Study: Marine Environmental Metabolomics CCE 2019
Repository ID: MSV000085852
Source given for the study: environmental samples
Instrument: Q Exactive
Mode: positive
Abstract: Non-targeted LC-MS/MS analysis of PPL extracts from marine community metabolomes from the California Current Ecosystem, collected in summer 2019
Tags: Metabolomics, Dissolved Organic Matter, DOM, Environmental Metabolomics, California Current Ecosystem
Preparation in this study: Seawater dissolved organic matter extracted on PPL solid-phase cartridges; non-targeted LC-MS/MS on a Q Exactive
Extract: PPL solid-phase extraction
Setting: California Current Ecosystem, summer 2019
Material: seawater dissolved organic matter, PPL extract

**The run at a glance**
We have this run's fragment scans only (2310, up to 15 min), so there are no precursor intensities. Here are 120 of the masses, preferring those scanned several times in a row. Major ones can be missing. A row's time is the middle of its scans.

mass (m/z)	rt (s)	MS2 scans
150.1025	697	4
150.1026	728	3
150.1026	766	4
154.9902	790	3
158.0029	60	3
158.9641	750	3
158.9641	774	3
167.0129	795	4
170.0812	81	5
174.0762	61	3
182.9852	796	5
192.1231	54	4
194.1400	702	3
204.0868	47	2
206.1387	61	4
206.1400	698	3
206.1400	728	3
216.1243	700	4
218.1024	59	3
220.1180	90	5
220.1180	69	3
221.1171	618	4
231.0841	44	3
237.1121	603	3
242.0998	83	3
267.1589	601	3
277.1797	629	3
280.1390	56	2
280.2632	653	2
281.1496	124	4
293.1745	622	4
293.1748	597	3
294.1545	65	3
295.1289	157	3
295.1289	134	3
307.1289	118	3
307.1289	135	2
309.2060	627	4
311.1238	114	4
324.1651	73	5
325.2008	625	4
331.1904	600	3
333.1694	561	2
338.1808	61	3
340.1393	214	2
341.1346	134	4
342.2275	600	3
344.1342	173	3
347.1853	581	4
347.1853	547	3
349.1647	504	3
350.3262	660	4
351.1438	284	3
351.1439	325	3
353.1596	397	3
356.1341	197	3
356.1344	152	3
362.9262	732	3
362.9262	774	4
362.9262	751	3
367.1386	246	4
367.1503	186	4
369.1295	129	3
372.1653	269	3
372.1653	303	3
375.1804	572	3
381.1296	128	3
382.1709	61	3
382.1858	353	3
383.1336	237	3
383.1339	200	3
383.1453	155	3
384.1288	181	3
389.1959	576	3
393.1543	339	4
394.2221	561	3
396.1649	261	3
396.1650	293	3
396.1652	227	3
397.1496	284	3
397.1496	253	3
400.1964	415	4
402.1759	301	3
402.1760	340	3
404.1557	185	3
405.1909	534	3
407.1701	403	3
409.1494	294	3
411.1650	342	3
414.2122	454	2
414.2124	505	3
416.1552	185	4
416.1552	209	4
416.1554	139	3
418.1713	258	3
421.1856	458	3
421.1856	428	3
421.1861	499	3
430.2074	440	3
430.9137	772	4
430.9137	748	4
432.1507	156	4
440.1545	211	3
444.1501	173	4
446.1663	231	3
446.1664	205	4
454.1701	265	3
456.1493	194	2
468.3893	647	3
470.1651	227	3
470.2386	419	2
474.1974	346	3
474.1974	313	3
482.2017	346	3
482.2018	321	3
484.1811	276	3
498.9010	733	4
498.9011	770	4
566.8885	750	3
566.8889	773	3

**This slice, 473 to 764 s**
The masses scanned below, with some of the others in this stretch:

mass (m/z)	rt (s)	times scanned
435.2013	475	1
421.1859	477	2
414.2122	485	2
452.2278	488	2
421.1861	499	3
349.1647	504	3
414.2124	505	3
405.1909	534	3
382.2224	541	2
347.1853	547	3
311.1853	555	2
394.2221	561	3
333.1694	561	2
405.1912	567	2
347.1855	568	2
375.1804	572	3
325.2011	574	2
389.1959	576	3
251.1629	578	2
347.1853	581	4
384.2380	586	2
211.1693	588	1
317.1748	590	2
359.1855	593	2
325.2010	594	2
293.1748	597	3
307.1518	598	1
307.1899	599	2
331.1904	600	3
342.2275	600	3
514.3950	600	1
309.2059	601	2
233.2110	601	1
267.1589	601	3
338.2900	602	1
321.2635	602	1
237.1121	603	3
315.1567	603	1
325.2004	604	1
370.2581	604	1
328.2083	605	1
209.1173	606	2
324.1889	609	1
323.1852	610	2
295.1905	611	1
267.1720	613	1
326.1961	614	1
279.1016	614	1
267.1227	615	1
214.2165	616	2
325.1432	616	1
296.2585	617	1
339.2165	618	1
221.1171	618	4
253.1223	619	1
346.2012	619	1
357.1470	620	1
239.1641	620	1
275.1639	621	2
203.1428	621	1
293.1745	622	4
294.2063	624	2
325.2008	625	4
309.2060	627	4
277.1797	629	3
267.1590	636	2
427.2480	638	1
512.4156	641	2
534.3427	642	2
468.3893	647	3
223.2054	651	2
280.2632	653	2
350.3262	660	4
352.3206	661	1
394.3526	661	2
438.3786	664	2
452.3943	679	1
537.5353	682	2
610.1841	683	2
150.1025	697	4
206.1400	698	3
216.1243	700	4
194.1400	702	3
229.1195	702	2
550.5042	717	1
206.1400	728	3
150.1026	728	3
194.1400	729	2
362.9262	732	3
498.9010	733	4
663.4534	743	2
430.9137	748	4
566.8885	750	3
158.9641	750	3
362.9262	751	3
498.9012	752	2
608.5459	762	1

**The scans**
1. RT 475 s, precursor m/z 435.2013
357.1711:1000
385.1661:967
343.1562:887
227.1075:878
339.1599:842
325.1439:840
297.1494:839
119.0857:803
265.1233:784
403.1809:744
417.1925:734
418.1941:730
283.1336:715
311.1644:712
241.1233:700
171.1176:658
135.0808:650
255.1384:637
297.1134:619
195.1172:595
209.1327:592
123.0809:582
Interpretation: Likely formula C23H30O8 ([M+H]+, ion C23H31O8+).
Assigned peaks:
417.1925 C23H29O7+ (loss of H2O)
385.1661 C22H25O6+
357.1711 C21H25O5+ (loss of C2H6O3)
343.1562 C20H23O5+ (loss of C3H8O3)
339.1599 C21H23O4+
325.1439 C20H21O4+
311.1644 C20H23O3+ (loss of C3H8O5)
297.1494 C19H21O3+ (loss of C4H10O5)
283.1336 C18H19O3+ (loss of C5H12O5)
255.1384 C17H19O2+ (loss of C6H12O6)
241.1233 C16H17O2+ (loss of C7H14O6)
227.1075 C15H15O2+
209.1327 C16H17+
195.1172 C15H15+
171.1176 C13H15+
135.0808 C9H11O+
123.0809 C8H11O+
119.0857 C9H11+

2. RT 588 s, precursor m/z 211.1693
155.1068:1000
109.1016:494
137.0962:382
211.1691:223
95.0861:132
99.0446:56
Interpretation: Ion formula C13H23O2+; adduct and structure open. Another ion of the same compound would help confirm this.
Assigned peaks:
211.1691 C13H23O2+ precursor
155.1068 C9H15O2+ (loss of C4H8)
137.0962 C9H13O+ (loss of C4H10O)
109.1016 C8H13+ (loss of C5H10O2)
99.0446 C5H7O2+ (loss of C8H16)
95.0861 C7H11+ (loss of C6H12O2)

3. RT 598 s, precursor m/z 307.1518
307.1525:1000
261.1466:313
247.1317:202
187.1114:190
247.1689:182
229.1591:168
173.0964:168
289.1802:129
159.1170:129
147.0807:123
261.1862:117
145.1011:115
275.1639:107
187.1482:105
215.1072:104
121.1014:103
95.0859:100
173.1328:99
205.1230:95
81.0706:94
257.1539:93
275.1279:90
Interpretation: Likely formula C15H24O5 ([M+Na]+, ion C15H24NaO5+).
Possible structures for C15H24O5 [M+Na]+ (probability):
Dihydroartemisinin, CC1CCC2C(C)C(O)OC3OC4(C)CCC1C32OO4, p=0.20
CC1CCC2C(C)C(O)OC3OCC4(C)CC1C32OO4, p=0.19
CC1CCC2C(C)C(O)OC3OC4(C)OC32C1CC4O, p=0.04
CC1C(O)OC2OC3(C)CCC4(C)CCCC1C24OO3, p=0.03
other, p=0.54
Assigned peaks:
307.1525 C15H24NaO5+ precursor
261.1466 C14H22NaO3+ (loss of CH2O2)
247.1317 C13H20NaO3+ (loss of C2H4O2)
215.1072 C14H15O2+
205.1230 C13H17O2+
187.1482 C14H19+
187.1114 C13H15O+
173.1328 C13H17+
173.0964 C12H13O+
159.1170 C12H15+
147.0807 C10H11O+
145.1011 C11H13+
121.1014 C9H13+ (loss of C6H11NaO5)
95.0859 C7H11+
81.0706 C6H9+

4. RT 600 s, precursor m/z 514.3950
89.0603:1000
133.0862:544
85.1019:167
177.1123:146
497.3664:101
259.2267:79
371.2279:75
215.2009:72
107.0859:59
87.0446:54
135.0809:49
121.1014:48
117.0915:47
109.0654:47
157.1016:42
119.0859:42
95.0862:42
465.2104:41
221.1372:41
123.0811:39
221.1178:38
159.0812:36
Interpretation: Tentatively CCCCCCCCCOCCOCCOCCOCCOCCOCCOCCOCCO (C25H52O9, [M+NH4]+). Likely class: Organooxygen compounds.
Possible structures for C25H52O9 [M+NH4]+ (probability):
CCCCCCCCCOCCOCCOCCOCCOCCOCCOCCOCCO, p=0.61
other, p=0.39
Assigned peaks:
371.2279 C16H35O9+ (loss of C9H21N)
259.2267 C15H31O3+
215.2009 C13H27O2+
177.1123 C8H17O4+
157.1016 C12H13+
135.0809 C9H11O+
133.0862 C6H13O3+
121.1014 C9H13+
119.0859 C9H11+
117.0915 C6H13O2+
109.0654 C7H9O+
107.0859 C8H11+
95.0862 C7H11+
89.0603 C4H9O2+
87.0446 C4H7O2+
85.1019 C6H13+

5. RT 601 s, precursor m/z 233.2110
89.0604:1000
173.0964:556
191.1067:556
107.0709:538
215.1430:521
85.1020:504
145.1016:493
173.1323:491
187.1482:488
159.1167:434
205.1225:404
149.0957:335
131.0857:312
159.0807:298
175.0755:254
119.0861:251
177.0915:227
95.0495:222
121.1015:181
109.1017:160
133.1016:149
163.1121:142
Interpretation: Tentatively 2-(2-nonoxyethoxy)ethanol, CCCCCCCCCOCCOCCO or a related isomer (C13H28O3, [M+H]+).

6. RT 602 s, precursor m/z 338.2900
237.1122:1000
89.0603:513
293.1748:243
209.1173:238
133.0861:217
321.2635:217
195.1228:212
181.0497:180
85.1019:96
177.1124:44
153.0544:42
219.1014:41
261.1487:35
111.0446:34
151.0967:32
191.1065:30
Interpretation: Likely formula C17H36O5 ([M+NH4]+, ion C17H40NO5+). Some main peaks are unassigned, so the spectrum may be mixed.

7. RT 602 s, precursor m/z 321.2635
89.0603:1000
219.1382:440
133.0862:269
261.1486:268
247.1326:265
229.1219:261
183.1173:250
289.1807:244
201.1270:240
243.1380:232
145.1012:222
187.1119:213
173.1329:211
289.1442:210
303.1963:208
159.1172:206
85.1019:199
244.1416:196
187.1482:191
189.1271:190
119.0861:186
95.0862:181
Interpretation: Appears at about the same time as scan 6, and the two masses fit one molecule, C17H36O5, as [M+NH4]+ there and [M+H]+ here. So this ion is probably C17H37O5+.

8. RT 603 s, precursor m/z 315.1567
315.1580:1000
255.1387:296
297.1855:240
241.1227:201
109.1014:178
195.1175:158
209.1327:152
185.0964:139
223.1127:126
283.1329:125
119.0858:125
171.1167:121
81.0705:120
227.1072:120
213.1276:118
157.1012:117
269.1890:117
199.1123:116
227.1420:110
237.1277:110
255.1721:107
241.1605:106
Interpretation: Likely formula C17H24O4 ([M+Na]+, ion C17H24NaO4+).
Possible structures for C17H24O4 [M+Na]+ (probability):
Trichodermin, CC(=O)OC1CC2OC3C=C(C)CCC3(C)C1(C)C21CO1, p=0.36
CC(=O)OC1CCC(C)(C)C2CC=C(C=O)C(C=O)C12C, p=0.07
other, p=0.57
Assigned peaks:
315.1580 C17H24NaO4+ precursor
255.1387 C17H19O2+
241.1605 C17H21O+
241.1227 C16H17O2+
237.1277 C17H17O+
227.1420 C14H20NaO+ (loss of C3H4O3)
227.1072 C15H15O2+
223.1127 C16H15O+
213.1276 C15H17O+
209.1327 C16H17+
199.1123 C14H15O+
195.1175 C15H15+
185.0964 C13H13O+
171.1167 C13H15+ (loss of C4H9NaO4)
157.1012 C12H13+ (loss of C5H11NaO4)
119.0858 C9H11+ (loss of C8H13NaO4)
109.1014 C8H13+
81.0705 C6H9+

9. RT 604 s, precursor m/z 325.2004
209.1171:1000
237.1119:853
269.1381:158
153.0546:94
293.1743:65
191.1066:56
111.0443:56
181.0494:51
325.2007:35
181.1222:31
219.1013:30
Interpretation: Likely formula C18H28O5 ([M+H]+, ion C18H29O5+).

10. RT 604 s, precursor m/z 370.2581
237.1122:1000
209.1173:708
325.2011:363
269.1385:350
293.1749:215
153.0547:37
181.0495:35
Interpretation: Ion formula probably C20H36NO5+.
Assigned peaks:
325.2011 C18H29O5+ (loss of C2H7N)
293.1749 C17H25O4+
269.1385 C14H21O5+ (loss of C6H15N)
209.1173 C12H17O3+ (loss of C8H19NO2)

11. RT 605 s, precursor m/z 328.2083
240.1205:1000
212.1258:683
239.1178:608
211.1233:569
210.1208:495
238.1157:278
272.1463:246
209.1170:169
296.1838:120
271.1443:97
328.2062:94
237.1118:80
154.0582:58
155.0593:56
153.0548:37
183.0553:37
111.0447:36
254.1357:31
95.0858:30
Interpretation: Precursor loses CH4O to 296.1838, C4H8 to 272.1463. Formula: undetermined. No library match.

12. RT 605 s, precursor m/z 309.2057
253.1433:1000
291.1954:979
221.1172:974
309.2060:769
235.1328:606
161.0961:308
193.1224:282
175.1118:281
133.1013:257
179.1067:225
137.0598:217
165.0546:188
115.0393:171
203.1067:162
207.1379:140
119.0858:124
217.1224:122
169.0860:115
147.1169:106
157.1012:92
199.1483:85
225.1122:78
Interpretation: Likely formula C18H28O4 ([M+H]+, ion C18H29O4+).
Assigned peaks:
309.2060 C18H29O4+ precursor
291.1954 C18H27O3+ (loss of H2O)
235.1328 C14H19O3+ (loss of C4H10O)
225.1122 C12H17O4+ (loss of C6H12)
221.1172 C13H17O3+ (loss of C5H12O)
207.1379 C13H19O2+ (loss of C5H10O2)
199.1483 C15H19+
193.1224 C12H17O2+ (loss of C6H12O2)
179.1067 C11H15O2+ (loss of C7H14O2)
175.1118 C12H15O+ (loss of C6H14O3)
169.0860 C9H13O3+ (loss of C9H16O)
165.0546 C9H9O3+ (loss of C9H20O)
161.0961 C11H13O+ (loss of C7H16O3)
157.1012 C12H13+
147.1169 C11H15+ (loss of C7H14O4)
137.0598 C8H9O2+ (loss of C10H20O2)
133.1013 C10H13+ (loss of C8H16O4)
119.0858 C9H11+ (loss of C9H18O4)
115.0393 C5H7O3+ (loss of C13H22O)

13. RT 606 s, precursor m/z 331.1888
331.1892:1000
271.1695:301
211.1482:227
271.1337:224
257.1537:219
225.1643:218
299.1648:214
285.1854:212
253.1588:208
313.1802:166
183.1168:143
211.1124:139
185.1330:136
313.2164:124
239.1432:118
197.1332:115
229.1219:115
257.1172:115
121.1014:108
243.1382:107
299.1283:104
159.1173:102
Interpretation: Precursor loses H2O to 313.1802, CH4O to 299.1648, CH2O2 to 285.1854, C2H4O2 to 271.1695. By mass alone: 159.1173 C12H15+, 121.1014 C9H13+. Formula: undetermined. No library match.

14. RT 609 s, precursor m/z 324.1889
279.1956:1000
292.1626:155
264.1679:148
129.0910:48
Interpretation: Likely formula C18H26O5 ([M+H]+, ion C18H27O5+). What was isolated is the M+1 isotope of that ion.

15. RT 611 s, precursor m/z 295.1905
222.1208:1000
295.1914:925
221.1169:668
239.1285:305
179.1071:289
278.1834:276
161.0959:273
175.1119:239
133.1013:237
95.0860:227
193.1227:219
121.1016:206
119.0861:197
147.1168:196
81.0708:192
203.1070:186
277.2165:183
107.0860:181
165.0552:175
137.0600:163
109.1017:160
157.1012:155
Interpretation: Ion formula C17H27O4+; adduct and structure open.
Assigned peaks:
295.1914 C17H27O4+ precursor
239.1285 C13H19O4+ (loss of C4H8)
193.1227 C12H17O2+ (loss of C5H10O2)
179.1071 C11H15O2+ (loss of C6H12O2)
175.1119 C12H15O+ (loss of C5H12O3)
165.0552 C9H9O3+ (loss of C8H18O)
161.0959 C11H13O+ (loss of C6H14O3)
157.1012 C12H13+
147.1168 C11H15+ (loss of C6H12O4)
137.0600 C8H9O2+ (loss of C9H18O2)
133.1013 C10H13+ (loss of C7H14O4)
121.1016 C9H13+ (loss of C8H14O4)
119.0861 C9H11+ (loss of C8H16O4)
109.1017 C8H13+ (loss of C9H14O4)
107.0860 C8H11+ (loss of C9H16O4)
95.0860 C7H11+
81.0708 C6H9+

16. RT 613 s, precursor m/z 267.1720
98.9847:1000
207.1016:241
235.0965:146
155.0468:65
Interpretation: Tentatively Tributyl phosphate, CCCCOP(=O)(OCCCC)OCCCC (C12H27O4P, [M+H]+). Likely class: Organic phosphoric acids and derivatives.
Possible structures for C12H27O4P [M+H]+ (probability):
Tributyl phosphate, CCCCOP(=O)(OCCCC)OCCCC, p=0.63
Triisobutyl phosphate, CC(C)COP(=O)(OCC(C)C)OCC(C)C, p=0.08
other, p=0.29
Assigned peaks:
155.0468 C4H12O4P+ (loss of C8H16)
98.9847 H4O4P+ (loss of C12H24)

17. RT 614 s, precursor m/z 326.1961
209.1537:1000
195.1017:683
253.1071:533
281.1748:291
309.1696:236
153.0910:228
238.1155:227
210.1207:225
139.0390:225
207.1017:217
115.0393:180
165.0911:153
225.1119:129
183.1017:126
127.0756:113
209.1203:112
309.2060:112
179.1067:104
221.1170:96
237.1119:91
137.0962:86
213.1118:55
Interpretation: Likely formula C17H24O5 ([M+NH4]+, ion C17H28NO5+).
Assigned peaks:
309.1696 C17H25O5+ (loss of NH3)
281.1748 C16H25O4+ (loss of CH3NO)
253.1071 C13H17O5+ (loss of C4H11N)
221.1170 C13H17O3+ (loss of C4H11NO2)
209.1537 C13H21O2+ (loss of C4H7NO3)
209.1203 C15H15N+•
207.1017 C12H15O3+ (loss of C5H13NO2)
195.1017 C11H15O3+ (loss of C6H13NO2)
183.1017 C10H15O3+ (loss of C7H13NO2)
179.1067 C11H15O2+ (loss of C6H13NO3)
165.0911 C10H13O2+ (loss of C7H15NO3)
153.0910 C9H13O2+ (loss of C8H15NO3)
139.0390 C7H7O3+ (loss of C10H21NO2)
137.0962 C9H13O+ (loss of C8H15NO4)
127.0756 C7H11O2+ (loss of C10H17NO3)
115.0393 C5H7O3+

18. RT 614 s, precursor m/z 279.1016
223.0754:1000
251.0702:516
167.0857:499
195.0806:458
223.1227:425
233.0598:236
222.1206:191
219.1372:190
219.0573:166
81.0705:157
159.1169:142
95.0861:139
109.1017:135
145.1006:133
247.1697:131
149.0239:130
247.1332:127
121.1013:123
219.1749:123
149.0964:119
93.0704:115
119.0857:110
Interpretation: Ion formula probably C18H15O3+.
Assigned peaks:
251.0702 C16H11O3+ (loss of C2H4)
233.0598 C16H9O2+ (loss of C2H6O)
223.0754 C15H11O2+ (loss of C3H4O)
195.0806 C14H11O+ (loss of C4H4O2)
167.0857 C13H11+ (loss of C5H4O3)
149.0239 C8H5O3+ (loss of C10H10)
93.0704 C7H9+ (loss of C11H6O3)
81.0705 C6H9+ (loss of C12H6O3)

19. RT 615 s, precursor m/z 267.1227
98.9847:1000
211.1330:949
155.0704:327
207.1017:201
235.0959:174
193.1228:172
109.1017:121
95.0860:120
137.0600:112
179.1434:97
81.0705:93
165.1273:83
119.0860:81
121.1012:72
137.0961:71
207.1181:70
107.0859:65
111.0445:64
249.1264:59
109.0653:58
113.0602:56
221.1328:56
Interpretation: Ion formula probably C14H19O5+.
Assigned peaks:
211.1330 C12H19O3+ (loss of C2O2)
207.1017 C12H15O3+ (loss of C2H4O2)
193.1228 C12H17O2+ (loss of C2H2O3)
179.1434 C12H19O+ (loss of C2O4)
165.1273 C11H17O+ (loss of C3H2O4)
155.0704 C8H11O3+ (loss of C6H8O2)
137.0961 C9H13O+ (loss of C5H6O4)
137.0600 C8H9O2+ (loss of C6H10O3)
121.1012 C9H13+ (loss of C5H6O5)
119.0860 C9H11+ (loss of C5H8O5)
113.0602 C6H9O2+ (loss of C8H10O3)
111.0445 C6H7O2+ (loss of C8H12O3)
109.1017 C8H13+ (loss of C6H6O5)
109.0653 C7H9O+ (loss of C7H10O4)
107.0859 C8H11+ (loss of C6H8O5)
95.0860 C7H11+ (loss of C7H8O5)
81.0705 C6H9+ (loss of C8H10O5)

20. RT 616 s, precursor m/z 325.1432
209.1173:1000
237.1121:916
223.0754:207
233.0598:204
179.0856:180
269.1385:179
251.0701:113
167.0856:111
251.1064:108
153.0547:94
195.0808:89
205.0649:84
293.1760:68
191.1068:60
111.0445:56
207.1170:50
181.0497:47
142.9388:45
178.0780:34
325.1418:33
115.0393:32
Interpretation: Probably not a sample metabolite as such: calcium adduct ion, CaC14H25N2O4+.

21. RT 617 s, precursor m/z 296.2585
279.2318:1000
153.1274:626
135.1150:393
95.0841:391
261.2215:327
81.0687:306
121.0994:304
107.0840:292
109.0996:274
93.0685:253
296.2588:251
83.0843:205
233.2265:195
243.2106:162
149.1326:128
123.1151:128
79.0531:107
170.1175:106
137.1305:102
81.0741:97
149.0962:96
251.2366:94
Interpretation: Ion formula C18H34NO2+; adduct and structure open. A better scan would help confirm this.

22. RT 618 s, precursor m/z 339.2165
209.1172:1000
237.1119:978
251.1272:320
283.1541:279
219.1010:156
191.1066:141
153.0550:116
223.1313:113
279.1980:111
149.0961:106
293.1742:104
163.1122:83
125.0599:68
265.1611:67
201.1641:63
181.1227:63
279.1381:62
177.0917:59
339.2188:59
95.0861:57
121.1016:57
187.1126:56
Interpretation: Likely formula C19H30O5 ([M+H]+, ion C19H31O5+).

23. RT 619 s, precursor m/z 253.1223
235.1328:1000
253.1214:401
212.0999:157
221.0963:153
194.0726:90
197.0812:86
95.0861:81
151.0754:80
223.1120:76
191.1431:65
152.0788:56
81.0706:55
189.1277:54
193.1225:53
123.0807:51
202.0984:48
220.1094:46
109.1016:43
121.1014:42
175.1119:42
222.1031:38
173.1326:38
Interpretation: Ion formula C17H17O2+; adduct and structure open. A better scan would help confirm this. Some main peaks are unassigned, so the spectrum may be mixed.

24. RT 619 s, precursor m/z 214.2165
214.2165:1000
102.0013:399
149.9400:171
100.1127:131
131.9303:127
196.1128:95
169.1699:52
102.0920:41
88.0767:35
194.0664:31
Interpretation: Ion formula probably C13H28NO+.

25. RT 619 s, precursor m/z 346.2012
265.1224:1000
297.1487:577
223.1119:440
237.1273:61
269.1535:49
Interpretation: Likely formula C20H24O4 ([M+NH4]+, ion C20H28NO4+).
Assigned peaks:
297.1487 C19H21O3+
265.1224 C18H17O2+
237.1273 C17H17O+

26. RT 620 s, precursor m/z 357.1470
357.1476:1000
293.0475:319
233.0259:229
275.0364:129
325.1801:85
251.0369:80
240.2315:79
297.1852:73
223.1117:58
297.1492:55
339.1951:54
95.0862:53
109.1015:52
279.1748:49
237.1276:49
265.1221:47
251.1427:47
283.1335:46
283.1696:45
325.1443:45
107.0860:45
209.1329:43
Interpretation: By mass alone: 109.1015 C8H13+, 107.0860 C8H11+, 95.0862 C7H11+. Formula: undetermined. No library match.

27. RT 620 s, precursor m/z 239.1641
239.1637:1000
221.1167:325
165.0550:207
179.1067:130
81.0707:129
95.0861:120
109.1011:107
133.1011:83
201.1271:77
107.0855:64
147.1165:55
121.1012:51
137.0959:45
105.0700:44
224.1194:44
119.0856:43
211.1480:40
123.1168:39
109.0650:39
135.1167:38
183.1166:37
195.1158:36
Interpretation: Likely formula C14H22O3 ([M+H]+, ion C14H23O3+).
Assigned peaks:
239.1637 C14H23O3+ precursor
179.1067 C11H15O2+ (loss of C3H8O)
147.1165 C11H15+ (loss of C3H8O3)
137.0959 C9H13O+ (loss of C5H10O2)
135.1167 C10H15+ (loss of C4H8O3)
133.1011 C10H13+ (loss of C4H10O3)
123.1168 C9H15+ (loss of C5H8O3)
121.1012 C9H13+ (loss of C5H10O3)
119.0856 C9H11+ (loss of C5H12O3)
109.1011 C8H13+ (loss of C6H10O3)
109.0650 C7H9O+ (loss of C7H14O2)
107.0855 C8H11+ (loss of C6H12O3)
105.0700 C8H9+ (loss of C6H14O3)
95.0861 C7H11+ (loss of C7H12O3)
81.0707 C6H9+ (loss of C8H14O3)

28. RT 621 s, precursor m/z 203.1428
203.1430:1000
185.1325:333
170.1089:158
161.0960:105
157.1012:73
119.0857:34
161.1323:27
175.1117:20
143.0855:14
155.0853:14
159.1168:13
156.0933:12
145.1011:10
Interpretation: Likely formula C14H18O ([M+H]+, ion C14H19O+).
Assigned peaks:
203.1430 C14H19O+ precursor
185.1325 C14H17+ (loss of H2O)
175.1117 C12H15O+ (loss of C2H4)
170.1089 C13H14+•
161.1323 C12H17+ (loss of C2H2O)
161.0960 C11H13O+ (loss of C3H6)
157.1012 C12H13+ (loss of C2H6O)
155.0853 C12H11+
143.0855 C11H11+ (loss of C3H8O)
119.0857 C9H11+ (loss of C5H8O)

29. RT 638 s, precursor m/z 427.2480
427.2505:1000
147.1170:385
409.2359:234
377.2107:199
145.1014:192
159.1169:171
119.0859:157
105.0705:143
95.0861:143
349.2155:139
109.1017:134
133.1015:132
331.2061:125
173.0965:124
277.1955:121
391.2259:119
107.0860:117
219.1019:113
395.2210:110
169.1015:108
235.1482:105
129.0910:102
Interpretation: Ion formula C26H35O5+; adduct and structure open.
Assigned peaks:
427.2505 C26H35O5+ precursor
331.2061 C24H27O+
277.1955 C21H25+ (loss of C5H10O5)
235.1482 C18H19+ (loss of C8H16O5)
219.1019 C13H15O3+
173.0965 C12H13O+
169.1015 C13H13+
159.1169 C12H15+
147.1170 C11H15+
145.1014 C11H13+
133.1015 C10H13+
129.0910 C7H13O2+
119.0859 C9H11+
109.1017 C8H13+
107.0860 C8H11+
105.0705 C8H9+
95.0861 C7H11+

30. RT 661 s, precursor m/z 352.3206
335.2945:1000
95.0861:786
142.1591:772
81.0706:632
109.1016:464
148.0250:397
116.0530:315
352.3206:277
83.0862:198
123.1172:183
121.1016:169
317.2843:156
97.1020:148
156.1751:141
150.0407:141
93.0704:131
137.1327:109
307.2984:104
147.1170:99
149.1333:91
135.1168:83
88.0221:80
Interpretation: Ion formula C22H42NO2+; adduct and structure open.
Assigned peaks:
352.3206 C22H42NO2+ precursor
335.2945 C22H39O2+ (loss of NH3)
317.2843 C22H37O+ (loss of H2O + NH3)
156.1751 C10H22N+ (loss of C12H20O2)
149.1333 C11H17+
147.1170 C11H15+
142.1591 C9H20N+
137.1327 C10H17+
135.1168 C10H15+
123.1172 C9H15+
121.1016 C9H13+
109.1016 C8H13+
97.1020 C7H13+
95.0861 C7H11+
93.0704 C7H9+
83.0862 C6H11+
81.0706 C6H9+

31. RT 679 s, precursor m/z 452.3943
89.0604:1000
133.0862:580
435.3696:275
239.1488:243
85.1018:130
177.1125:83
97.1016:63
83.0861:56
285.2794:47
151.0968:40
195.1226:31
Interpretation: Likely formula C24H50O6 ([M+NH4]+, ion C24H54NO6+).
Possible structures for C24H50O6 [M+NH4]+ (probability):
CCCCCCCCCCCCCCOCCOCCOCCOCCOCCO, p=0.54
other, p=0.46
Assigned peaks:
435.3696 C24H51O6+ (loss of NH3)
239.1488 C10H23O6+
151.0968 C6H15O4+
97.1016 C7H13+
85.1018 C6H13+
83.0861 C6H11+

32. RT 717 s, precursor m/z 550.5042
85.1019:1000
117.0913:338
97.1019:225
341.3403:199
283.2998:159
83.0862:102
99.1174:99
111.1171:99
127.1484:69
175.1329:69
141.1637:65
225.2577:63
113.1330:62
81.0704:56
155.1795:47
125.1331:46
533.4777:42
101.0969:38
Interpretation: Likely formula C31H64O6 ([M+NH4]+, ion C31H68NO6+).
Possible structures for C31H64O6 [M+NH4]+ (probability):
CCCCCCCCCCCCCCCCOCC(C)OCC(C)OCC(C)OCC(C)OCC(C)O (in silico), p=0.19
other, p=0.81
Assigned peaks:
533.4777 C31H65O6+ (loss of NH3)
283.2998 C19H39O+
225.2577 C16H33+
175.1329 C9H19O3+
155.1795 C11H23+
141.1637 C10H21+
127.1484 C9H19+
125.1331 C9H17+
117.0913 C6H13O2+
113.1330 C8H17+
111.1171 C8H15+
99.1174 C7H15+
97.1019 C7H13+
85.1019 C6H13+
83.0862 C6H11+
81.0704 C6H9+

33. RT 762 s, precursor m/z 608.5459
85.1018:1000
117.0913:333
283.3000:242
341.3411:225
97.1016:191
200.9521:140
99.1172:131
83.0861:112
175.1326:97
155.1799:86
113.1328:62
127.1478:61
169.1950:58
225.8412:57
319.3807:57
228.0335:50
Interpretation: Likely formula C34H70O7 ([M+NH4]+, ion C34H74NO7+).
Possible structures for C34H70O7 [M+NH4]+ (probability):
CCCCCCCCCCCCCCCCOCC(C)OCC(C)OCC(C)OCC(C)OCC(C)OCC(C)O (in silico), p=0.21
other, p=0.79
Assigned peaks:
283.3000 C19H39O+
175.1326 C9H19O3+
169.1950 C12H25+
155.1799 C11H23+
127.1478 C9H19+
117.0913 C6H13O2+
113.1328 C8H17+
99.1172 C7H15+
97.1016 C7H13+
85.1018 C6H13+
83.0861 C6H11+

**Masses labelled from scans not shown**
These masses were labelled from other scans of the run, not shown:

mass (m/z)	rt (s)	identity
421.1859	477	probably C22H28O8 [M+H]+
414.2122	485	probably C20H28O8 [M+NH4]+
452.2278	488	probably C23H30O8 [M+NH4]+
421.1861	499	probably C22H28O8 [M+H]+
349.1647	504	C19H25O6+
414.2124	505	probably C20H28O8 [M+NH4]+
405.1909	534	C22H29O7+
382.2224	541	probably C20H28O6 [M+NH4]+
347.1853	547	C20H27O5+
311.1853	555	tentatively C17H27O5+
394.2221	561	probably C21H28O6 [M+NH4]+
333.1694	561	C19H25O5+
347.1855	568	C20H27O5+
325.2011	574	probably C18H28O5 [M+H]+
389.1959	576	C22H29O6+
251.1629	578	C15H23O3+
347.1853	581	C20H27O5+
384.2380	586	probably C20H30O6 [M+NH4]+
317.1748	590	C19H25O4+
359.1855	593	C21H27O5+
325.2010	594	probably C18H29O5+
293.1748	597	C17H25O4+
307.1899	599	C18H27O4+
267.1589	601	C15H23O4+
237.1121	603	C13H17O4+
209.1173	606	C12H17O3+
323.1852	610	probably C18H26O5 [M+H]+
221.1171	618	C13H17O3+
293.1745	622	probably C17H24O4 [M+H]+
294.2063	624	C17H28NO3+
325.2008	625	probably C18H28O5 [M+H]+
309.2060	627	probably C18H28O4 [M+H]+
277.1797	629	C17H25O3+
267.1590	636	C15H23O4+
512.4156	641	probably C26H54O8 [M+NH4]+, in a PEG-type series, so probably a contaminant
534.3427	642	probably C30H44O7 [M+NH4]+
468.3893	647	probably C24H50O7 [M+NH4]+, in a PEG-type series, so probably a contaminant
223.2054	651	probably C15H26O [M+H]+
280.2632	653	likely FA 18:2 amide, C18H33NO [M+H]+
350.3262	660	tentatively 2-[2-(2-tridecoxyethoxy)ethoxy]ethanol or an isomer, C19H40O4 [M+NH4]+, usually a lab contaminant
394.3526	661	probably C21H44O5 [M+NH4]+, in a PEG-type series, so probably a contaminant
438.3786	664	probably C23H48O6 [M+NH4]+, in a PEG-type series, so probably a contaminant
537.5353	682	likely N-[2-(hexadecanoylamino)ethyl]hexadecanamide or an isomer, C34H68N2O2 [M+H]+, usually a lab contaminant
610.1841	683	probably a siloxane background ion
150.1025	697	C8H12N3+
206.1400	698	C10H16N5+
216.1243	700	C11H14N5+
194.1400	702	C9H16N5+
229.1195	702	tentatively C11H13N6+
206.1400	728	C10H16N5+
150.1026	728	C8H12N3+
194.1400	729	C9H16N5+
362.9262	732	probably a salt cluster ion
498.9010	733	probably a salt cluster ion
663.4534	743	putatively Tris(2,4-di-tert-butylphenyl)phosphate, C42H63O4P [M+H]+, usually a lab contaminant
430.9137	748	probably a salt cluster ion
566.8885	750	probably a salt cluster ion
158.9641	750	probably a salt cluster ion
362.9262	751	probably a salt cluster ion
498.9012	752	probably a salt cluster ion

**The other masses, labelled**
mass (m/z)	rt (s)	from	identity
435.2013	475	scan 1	probably C23H30O8 [M+H]+
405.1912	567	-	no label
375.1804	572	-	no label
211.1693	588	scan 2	probably C13H23O2+
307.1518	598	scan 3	probably C15H24O5 [M+Na]+
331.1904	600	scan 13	no label
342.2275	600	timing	probably [M+NH4]+ of the molecule that gives 325.2004 (C18H28O5)
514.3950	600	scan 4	tentatively CCCCCCCCCOCCOCCOCCOCCOCCOCCOCCOCCO, C25H52O9 [M+NH4]+, usually a lab contaminant
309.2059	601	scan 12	probably C18H28O4 [M+H]+
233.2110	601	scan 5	tentatively 2-(2-nonoxyethoxy)ethanol or an isomer, C13H28O3 [M+H]+, usually a lab contaminant
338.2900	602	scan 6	probably C17H36O5 [M+NH4]+ (the spectrum may be mixed)
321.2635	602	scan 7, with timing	probably [M+H]+ of the molecule that gives 338.2900 (C17H36O5)
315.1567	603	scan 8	probably C17H24O4 [M+Na]+
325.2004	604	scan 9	probably C18H28O5 [M+H]+
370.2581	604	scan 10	tentatively C20H36NO5+
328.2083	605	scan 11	no label
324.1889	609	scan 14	perhaps an isotope peak of C18H27O5+
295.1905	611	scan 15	C17H27O4+
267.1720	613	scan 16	tentatively Tributyl phosphate, C12H27O4P [M+H]+, usually a lab contaminant
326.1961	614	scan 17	probably C17H24O5 [M+NH4]+
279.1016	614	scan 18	tentatively C18H15O3+
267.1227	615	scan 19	tentatively C14H19O5+
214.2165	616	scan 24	tentatively C13H28NO+
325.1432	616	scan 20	probably a calcium adduct ion
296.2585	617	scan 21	probably C18H34NO2+
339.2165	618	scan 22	probably C19H30O5 [M+H]+
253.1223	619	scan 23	probably C17H17O2+ (the spectrum may be mixed)
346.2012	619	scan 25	probably C20H24O4 [M+NH4]+
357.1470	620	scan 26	no label
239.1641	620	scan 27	probably C14H22O3 [M+H]+
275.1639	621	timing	probably [M+H-H2O]+ of the molecule that gives 293.1745 (C17H24O4)
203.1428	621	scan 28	probably C14H18O [M+H]+
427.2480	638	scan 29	C26H35O5+
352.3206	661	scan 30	C22H42NO2+
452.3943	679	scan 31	probably C24H50O6 [M+NH4]+
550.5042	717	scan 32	probably C31H64O6 [M+NH4]+
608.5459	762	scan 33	probably C34H70O7 [M+NH4]+

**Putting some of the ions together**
- At 602 s, 2 masses probably come from one molecule, C17H36O5: 338.2900 [M+NH4]+ and 321.2635 [M+H]+.
- At 604 s, 2 masses probably come from one molecule, C18H28O5: 325.2004 [M+H]+ and 342.2275 [M+NH4]+.
- At 622 s, 2 masses probably come from one molecule, C17H24O4: 293.1745 [M+H]+ and 275.1639 [M+H-H2O]+.